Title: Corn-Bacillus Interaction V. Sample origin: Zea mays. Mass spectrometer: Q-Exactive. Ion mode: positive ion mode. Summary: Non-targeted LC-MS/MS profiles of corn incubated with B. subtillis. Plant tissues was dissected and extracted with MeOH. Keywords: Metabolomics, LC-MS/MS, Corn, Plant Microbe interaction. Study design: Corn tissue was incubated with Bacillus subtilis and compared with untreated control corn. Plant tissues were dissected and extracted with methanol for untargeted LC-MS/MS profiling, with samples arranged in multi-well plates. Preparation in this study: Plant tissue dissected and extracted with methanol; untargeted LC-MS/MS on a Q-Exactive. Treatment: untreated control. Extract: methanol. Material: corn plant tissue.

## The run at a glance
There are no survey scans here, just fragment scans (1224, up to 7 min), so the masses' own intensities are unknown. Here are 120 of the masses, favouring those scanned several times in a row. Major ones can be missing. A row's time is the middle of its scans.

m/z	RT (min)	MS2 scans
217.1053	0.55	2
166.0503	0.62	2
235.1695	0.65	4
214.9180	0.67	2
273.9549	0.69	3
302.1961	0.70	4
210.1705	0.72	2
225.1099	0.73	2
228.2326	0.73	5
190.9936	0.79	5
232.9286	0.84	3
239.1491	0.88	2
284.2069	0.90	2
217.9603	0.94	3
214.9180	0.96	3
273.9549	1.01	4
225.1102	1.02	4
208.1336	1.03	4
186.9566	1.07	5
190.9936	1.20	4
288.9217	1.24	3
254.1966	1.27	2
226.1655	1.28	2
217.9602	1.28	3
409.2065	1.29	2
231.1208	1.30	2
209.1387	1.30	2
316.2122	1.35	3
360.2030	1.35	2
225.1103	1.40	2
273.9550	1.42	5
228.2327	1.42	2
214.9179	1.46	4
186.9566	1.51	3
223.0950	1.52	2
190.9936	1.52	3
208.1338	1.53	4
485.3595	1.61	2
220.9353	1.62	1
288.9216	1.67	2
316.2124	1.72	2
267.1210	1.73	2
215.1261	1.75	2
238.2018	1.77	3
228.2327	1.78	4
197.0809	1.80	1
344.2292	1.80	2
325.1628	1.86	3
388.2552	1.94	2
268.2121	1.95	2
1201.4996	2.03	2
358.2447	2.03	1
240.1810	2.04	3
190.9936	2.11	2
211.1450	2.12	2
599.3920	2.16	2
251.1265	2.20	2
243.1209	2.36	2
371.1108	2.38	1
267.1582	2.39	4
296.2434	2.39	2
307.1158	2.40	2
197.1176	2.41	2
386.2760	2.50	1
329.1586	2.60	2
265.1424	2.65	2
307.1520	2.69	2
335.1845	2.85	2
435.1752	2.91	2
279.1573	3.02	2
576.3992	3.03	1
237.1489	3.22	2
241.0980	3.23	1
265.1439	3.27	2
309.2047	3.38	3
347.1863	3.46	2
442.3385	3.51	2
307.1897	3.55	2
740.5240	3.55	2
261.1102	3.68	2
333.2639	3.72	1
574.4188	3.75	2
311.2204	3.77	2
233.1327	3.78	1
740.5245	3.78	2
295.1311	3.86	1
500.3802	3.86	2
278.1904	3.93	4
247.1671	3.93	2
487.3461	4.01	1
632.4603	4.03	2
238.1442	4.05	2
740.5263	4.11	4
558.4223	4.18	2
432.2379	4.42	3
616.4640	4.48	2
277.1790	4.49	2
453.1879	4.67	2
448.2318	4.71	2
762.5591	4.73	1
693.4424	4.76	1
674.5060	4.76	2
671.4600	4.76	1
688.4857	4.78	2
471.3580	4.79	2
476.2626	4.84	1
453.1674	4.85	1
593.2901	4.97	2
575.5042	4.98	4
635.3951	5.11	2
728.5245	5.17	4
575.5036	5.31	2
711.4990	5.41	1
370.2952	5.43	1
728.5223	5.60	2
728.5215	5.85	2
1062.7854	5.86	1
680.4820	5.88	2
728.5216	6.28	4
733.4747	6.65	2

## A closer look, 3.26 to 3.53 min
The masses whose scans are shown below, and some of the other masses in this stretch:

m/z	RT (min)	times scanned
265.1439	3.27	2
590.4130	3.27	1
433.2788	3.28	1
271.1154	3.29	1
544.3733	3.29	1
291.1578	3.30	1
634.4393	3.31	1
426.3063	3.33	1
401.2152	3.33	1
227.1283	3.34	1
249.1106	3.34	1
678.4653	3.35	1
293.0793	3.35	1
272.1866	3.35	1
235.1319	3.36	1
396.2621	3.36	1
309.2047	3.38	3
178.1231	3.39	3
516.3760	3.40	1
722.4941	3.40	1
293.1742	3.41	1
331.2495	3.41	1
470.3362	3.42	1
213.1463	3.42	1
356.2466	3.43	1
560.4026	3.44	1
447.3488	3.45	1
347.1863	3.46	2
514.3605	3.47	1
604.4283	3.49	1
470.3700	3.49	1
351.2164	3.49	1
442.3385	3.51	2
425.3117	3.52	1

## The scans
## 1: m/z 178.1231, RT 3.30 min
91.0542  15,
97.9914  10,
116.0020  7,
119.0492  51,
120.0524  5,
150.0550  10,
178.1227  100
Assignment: Ion formula C11H16NO+; adduct and structure open. Estimated probability 0.96.
Annotated peaks: 178.1227: C11H16NO+ (precursor); 119.0492: C8H7O+ (loss of C3H9N); 91.0542: C7H7+ (loss of C4H9NO)

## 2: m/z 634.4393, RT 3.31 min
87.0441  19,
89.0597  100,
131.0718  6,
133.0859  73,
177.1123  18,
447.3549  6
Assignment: Ion formula probably C29H64NO13+. Estimated probability 0.66.
Annotated peaks: 177.1123: C8H17O4+; 133.0859: C6H13O3+; 89.0597: C4H9O2+; 87.0441: C4H7O2+
Possible structures for C29H60O13 [M+NH4]+ (probability): CC(CO)OCC(C)OCC(C)OCC(C)OCC(C)OCCOCCOCCOCCOCCOCCOCCO (in silico), p=13%; CCC(C)COCCOCCOCCOCCOCCOCCOCCOCCOCCOCCOCCOCCO, p=4%; none of these, p=83%

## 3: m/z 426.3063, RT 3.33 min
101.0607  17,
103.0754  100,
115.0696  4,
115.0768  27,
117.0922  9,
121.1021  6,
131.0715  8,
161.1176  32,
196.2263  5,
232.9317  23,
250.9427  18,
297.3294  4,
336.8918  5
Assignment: Candidate ion formulas, none certain: C20H44NO8+, score 0.32. By mass alone: 161.1176 C8H17O3+, 121.1021 C9H13+, 101.0607 C5H9O2+.

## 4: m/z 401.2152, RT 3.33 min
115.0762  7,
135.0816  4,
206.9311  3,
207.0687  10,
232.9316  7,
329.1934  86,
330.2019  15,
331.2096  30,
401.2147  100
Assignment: Ion formula probably C18H34NaO8+. Estimated probability 0.57.
Annotated peaks: 401.2147: C18H34NaO8+ (precursor); 329.1934: C15H30NaO6+ (loss of C3H4O2); 115.0762: C6H11O2+

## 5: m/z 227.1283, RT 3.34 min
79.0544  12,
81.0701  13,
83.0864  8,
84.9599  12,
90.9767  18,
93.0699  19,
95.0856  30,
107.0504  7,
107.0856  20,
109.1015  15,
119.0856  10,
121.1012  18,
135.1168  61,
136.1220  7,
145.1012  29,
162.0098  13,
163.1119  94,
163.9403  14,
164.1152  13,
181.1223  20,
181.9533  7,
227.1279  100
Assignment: Ion C12H19O4+, likely [M+H]+ of C12H18O4; structure open. Estimated probability 0.90.
Annotated peaks: 227.1279: C12H19O4+ (precursor); 181.1223: C11H17O2+ (loss of CH2O2); 163.1119: C11H15O+ (loss of CH2O2 + H2O); 145.1012: C11H13+; 135.1168: C10H15+ (loss of C2H4O4); 121.1012: C9H13+; 119.0856: C9H11+; 109.1015: C8H13+; 107.0856: C8H11+; 95.0856: C7H11+; 93.0699: C7H9+; 83.0864: C6H11+; 81.0701: C6H9+; 79.0544: C6H7+

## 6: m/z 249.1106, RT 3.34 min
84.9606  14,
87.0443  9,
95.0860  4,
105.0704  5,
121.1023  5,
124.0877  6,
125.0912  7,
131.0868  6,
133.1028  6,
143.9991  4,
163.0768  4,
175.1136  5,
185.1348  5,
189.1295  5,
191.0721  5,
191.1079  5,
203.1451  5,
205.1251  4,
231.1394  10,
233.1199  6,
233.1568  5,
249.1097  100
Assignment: Comes out with scan 5, and the two masses fit one molecule, C12H18O4, as [M+H]+ there and [M+Na]+ here. The ion is then C12H18NaO4+.

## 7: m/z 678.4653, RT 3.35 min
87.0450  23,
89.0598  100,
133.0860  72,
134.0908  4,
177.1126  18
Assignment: Ion C31H68NO14+, likely [M+NH4]+ of C31H64O14; structure open. A better scan would help confirm this. Estimated probability 0.87.
Annotated peaks: 177.1126: C8H17O4+; 133.0860: C6H13O3+; 89.0598: C4H9O2+; 87.0450: C4H7O2+

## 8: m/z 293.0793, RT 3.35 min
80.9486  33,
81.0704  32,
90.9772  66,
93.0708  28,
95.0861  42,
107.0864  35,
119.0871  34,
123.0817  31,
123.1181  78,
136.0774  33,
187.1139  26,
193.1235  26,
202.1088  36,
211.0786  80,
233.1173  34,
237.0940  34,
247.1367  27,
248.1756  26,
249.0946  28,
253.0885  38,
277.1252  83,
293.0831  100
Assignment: Ion formula probably C16H14NaO4+.

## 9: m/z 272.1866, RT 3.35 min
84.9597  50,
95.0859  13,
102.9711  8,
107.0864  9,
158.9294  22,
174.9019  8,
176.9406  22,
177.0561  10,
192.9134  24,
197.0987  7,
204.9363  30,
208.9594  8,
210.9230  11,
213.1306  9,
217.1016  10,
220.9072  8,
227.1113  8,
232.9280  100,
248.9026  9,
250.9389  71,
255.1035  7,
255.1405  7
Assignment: Likely inorganic or metal-containing ion. Estimated probability 0.80.

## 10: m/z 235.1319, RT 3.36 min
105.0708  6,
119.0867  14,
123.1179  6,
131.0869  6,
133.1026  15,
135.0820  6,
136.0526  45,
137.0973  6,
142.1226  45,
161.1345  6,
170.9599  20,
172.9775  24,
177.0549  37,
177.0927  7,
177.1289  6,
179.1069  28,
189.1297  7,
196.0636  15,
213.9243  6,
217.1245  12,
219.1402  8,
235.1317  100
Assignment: Ion formula C14H19O3+; adduct and structure open. A better scan would help confirm this.

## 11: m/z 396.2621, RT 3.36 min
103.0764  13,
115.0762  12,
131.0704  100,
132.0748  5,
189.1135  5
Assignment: Ion formula probably C18H38NO8+. Estimated probability 0.65.
Annotated peaks: 131.0704: C6H11O3+; 115.0762: C6H11O2+; 103.0764: C5H11O2+

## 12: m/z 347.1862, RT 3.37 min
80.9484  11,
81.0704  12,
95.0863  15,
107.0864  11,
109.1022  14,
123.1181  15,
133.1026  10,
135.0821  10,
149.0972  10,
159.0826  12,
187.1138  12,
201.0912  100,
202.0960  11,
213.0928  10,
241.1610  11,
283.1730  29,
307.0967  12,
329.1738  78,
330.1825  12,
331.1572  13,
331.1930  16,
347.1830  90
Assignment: Ion C20H27O5+, likely [M+H]+ of C20H26O5; structure open. A better scan would help confirm this. Estimated probability 0.71.
Annotated peaks: 347.1830: C20H27O5+ (precursor); 330.1825: C20H26O4+•; 329.1738: C20H25O4+ (loss of H2O); 201.0912: C13H13O2+; 109.1022: C8H13+; 107.0864: C8H11+; 95.0863: C7H11+; 81.0704: C6H9+

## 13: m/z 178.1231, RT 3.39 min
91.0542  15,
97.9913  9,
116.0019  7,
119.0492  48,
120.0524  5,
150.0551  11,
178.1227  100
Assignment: Ion formula C11H16NO+; adduct and structure open. Estimated probability 0.96.
Annotated peaks: 178.1227: C11H16NO+ (precursor); 119.0492: C8H7O+ (loss of C3H9N); 91.0542: C7H7+ (loss of C4H9NO)

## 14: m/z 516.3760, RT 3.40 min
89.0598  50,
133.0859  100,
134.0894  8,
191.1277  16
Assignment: Ion formula probably C24H54NO10+. Estimated probability 0.75.
Annotated peaks: 191.1277: C9H19O4+; 133.0859: C6H13O3+; 89.0598: C4H9O2+
Possible structures for C24H50O10 [M+NH4]+ (probability): CC(CO)OCC(C)OCC(C)OCC(C)OCC(C)OCC(C)OCCOCCOCCO (in silico), p=15%; none of these, p=85%

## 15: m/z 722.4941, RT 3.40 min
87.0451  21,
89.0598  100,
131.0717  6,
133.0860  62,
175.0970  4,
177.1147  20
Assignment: By mass alone: 89.0598 C4H9O2+, 87.0451 C4H7O2+.

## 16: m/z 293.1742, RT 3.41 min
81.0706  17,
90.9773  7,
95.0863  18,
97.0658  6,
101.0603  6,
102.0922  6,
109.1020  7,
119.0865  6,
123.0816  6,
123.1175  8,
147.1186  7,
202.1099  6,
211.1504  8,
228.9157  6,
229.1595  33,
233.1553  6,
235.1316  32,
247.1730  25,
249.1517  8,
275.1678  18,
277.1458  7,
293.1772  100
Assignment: Precursor loses C3H9NO2 to 202.1099. By mass alone: 123.1175 C9H15+, 119.0865 C9H11+, 109.1020 C8H13+, 102.0922 C5H12NO+, 101.0603 C5H9O2+, 97.0658 C6H9O+, 95.0863 C7H11+, 81.0706 C6H9+.

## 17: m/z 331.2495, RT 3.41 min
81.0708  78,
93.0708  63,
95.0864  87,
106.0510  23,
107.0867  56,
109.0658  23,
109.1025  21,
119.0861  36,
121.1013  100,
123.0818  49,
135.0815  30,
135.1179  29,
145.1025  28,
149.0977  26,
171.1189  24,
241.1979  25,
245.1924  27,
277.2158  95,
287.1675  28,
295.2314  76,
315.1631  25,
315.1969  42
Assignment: By mass alone: 121.1013 C9H13+, 119.0861 C9H11+, 109.0658 C7H9O+, 95.0864 C7H11+, 93.0708 C7H9+, 81.0708 C6H9+.

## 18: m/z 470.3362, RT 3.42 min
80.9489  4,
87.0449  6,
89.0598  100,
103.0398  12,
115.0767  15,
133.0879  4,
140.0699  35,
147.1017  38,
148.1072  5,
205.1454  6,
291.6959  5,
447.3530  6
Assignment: By mass alone: 103.0398 C4H7O3+, 89.0598 C4H9O2+, 87.0449 C4H7O2+.

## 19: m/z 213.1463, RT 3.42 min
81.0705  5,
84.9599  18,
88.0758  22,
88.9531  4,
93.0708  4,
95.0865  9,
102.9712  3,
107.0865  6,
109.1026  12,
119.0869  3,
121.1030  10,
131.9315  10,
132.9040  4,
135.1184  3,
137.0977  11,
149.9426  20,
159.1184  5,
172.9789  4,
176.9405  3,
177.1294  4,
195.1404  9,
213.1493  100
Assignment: Ion formula probably C12H21O3+.

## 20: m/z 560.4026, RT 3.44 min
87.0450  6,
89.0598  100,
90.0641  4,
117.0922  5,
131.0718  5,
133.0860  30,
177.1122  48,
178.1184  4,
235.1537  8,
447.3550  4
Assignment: Ion C26H58NO11+, likely [M+NH4]+ of C26H54O11; structure open. Estimated probability 0.79.
Annotated peaks: 235.1537: C11H23O5+; 177.1122: C8H17O4+; 133.0860: C6H13O3+; 89.0598: C4H9O2+; 87.0450: C4H7O2+
Possible structures for C26H54O11 [M+NH4]+ (probability): CC(CO)OCC(C)OCC(C)OCC(C)OCC(C)OCC(C)OCCOCCOCCOCCO (in silico), p=12%; CC(O)COC(C)COC(C)COC(C)COC(C)COC(C)COCCOCCOCCOCCO (in silico), p=4%; none of these, p=84%

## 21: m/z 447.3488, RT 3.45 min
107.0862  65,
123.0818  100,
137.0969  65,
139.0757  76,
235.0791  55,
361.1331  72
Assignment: Ion formula probably C28H47O4+.

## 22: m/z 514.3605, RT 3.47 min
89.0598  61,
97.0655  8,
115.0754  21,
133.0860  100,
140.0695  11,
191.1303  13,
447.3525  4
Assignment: By mass alone: 97.0655 C6H9O+, 89.0598 C4H9O2+.

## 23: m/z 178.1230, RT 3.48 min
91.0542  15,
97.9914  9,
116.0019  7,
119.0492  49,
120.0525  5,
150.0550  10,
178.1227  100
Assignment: Ion formula C11H16NO+; adduct and structure open. Estimated probability 0.96.
Annotated peaks: 178.1227: C11H16NO+ (precursor); 119.0492: C8H7O+ (loss of C3H9N); 91.0542: C7H7+ (loss of C4H9NO)

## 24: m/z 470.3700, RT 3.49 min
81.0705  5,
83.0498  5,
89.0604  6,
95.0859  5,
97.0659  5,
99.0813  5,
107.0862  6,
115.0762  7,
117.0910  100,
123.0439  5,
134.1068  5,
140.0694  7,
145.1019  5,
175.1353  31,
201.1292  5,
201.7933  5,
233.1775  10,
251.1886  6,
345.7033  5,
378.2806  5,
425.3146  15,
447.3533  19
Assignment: Ion formula probably C23H52NO8+. A better scan would help confirm this. Estimated probability 0.78.
Annotated peaks: 175.1353: C12H17N+•; 145.1019: C11H13+; 123.0439: C7H7O2+; 117.0910: C6H13O2+; 115.0762: C6H11O2+; 107.0862: C8H11+; 99.0813: C6H11O+; 97.0659: C6H9O+; 95.0859: C7H11+; 89.0604: C4H9O2+; 83.0498: C5H7O+; 81.0705: C6H9+

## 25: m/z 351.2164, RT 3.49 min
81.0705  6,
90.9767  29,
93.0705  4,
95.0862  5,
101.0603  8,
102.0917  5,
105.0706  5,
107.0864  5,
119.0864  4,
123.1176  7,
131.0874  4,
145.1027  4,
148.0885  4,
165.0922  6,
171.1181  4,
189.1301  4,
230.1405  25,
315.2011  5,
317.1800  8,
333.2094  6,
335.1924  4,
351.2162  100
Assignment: Ion formula probably C20H31O5+.

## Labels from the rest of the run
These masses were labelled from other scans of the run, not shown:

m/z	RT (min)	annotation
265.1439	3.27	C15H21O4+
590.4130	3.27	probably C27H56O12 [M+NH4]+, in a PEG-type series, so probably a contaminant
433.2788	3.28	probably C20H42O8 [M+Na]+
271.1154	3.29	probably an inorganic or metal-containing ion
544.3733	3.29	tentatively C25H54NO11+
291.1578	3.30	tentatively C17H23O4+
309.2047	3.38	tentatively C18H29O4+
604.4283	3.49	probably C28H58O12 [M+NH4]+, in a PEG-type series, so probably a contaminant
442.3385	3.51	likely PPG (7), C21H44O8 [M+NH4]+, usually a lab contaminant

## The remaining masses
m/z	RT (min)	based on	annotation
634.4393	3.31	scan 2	tentatively C29H64NO13+, in a PEG-type series, so probably a contaminant
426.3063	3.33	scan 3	no label
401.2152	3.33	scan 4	tentatively C18H34NaO8+
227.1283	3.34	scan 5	probably C12H18O4 [M+H]+
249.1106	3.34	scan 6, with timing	probably [M+Na]+ of the molecule that gives 227.1283 (C12H18O4)
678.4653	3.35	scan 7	probably C31H64O14 [M+NH4]+, in a PEG-type series, so probably a contaminant
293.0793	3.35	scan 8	tentatively C16H14NaO4+
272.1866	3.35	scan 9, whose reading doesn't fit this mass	no label
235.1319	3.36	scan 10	probably C14H19O3+
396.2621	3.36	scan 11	tentatively C18H38NO8+
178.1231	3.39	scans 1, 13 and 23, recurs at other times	C11H16NO+ (perhaps background, or a peak's tail)
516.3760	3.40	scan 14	tentatively C24H54NO10+, in a PEG-type series, so probably a contaminant
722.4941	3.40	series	probably an ethoxylated polymer, in a series 44.026 Da apart in neutral mass
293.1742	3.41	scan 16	no label
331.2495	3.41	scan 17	no label
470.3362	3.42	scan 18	no label
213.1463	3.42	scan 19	tentatively C12H21O3+
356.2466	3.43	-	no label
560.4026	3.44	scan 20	probably C26H54O11 [M+NH4]+, in a PEG-type series, so probably a contaminant
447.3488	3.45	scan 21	tentatively C28H47O4+
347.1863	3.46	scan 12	probably C20H26O5 [M+H]+
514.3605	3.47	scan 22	no label
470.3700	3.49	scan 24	tentatively C23H52NO8+
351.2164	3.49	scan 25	tentatively C20H31O5+
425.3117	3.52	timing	probably [M+H]+ of the molecule that gives 442.3385 (likely PPG (7)), usually a lab contaminant

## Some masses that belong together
- At 3.34 min, 2 masses probably come from one molecule, C12H18O4: 227.1283 [M+H]+ and 249.1106 [M+Na]+.
- At 3.51 min, 2 masses probably come from one molecule, likely PPG (7) (C21H44O8), usually a lab contaminant: 442.3385 [M+NH4]+ and 425.3117 [M+H]+.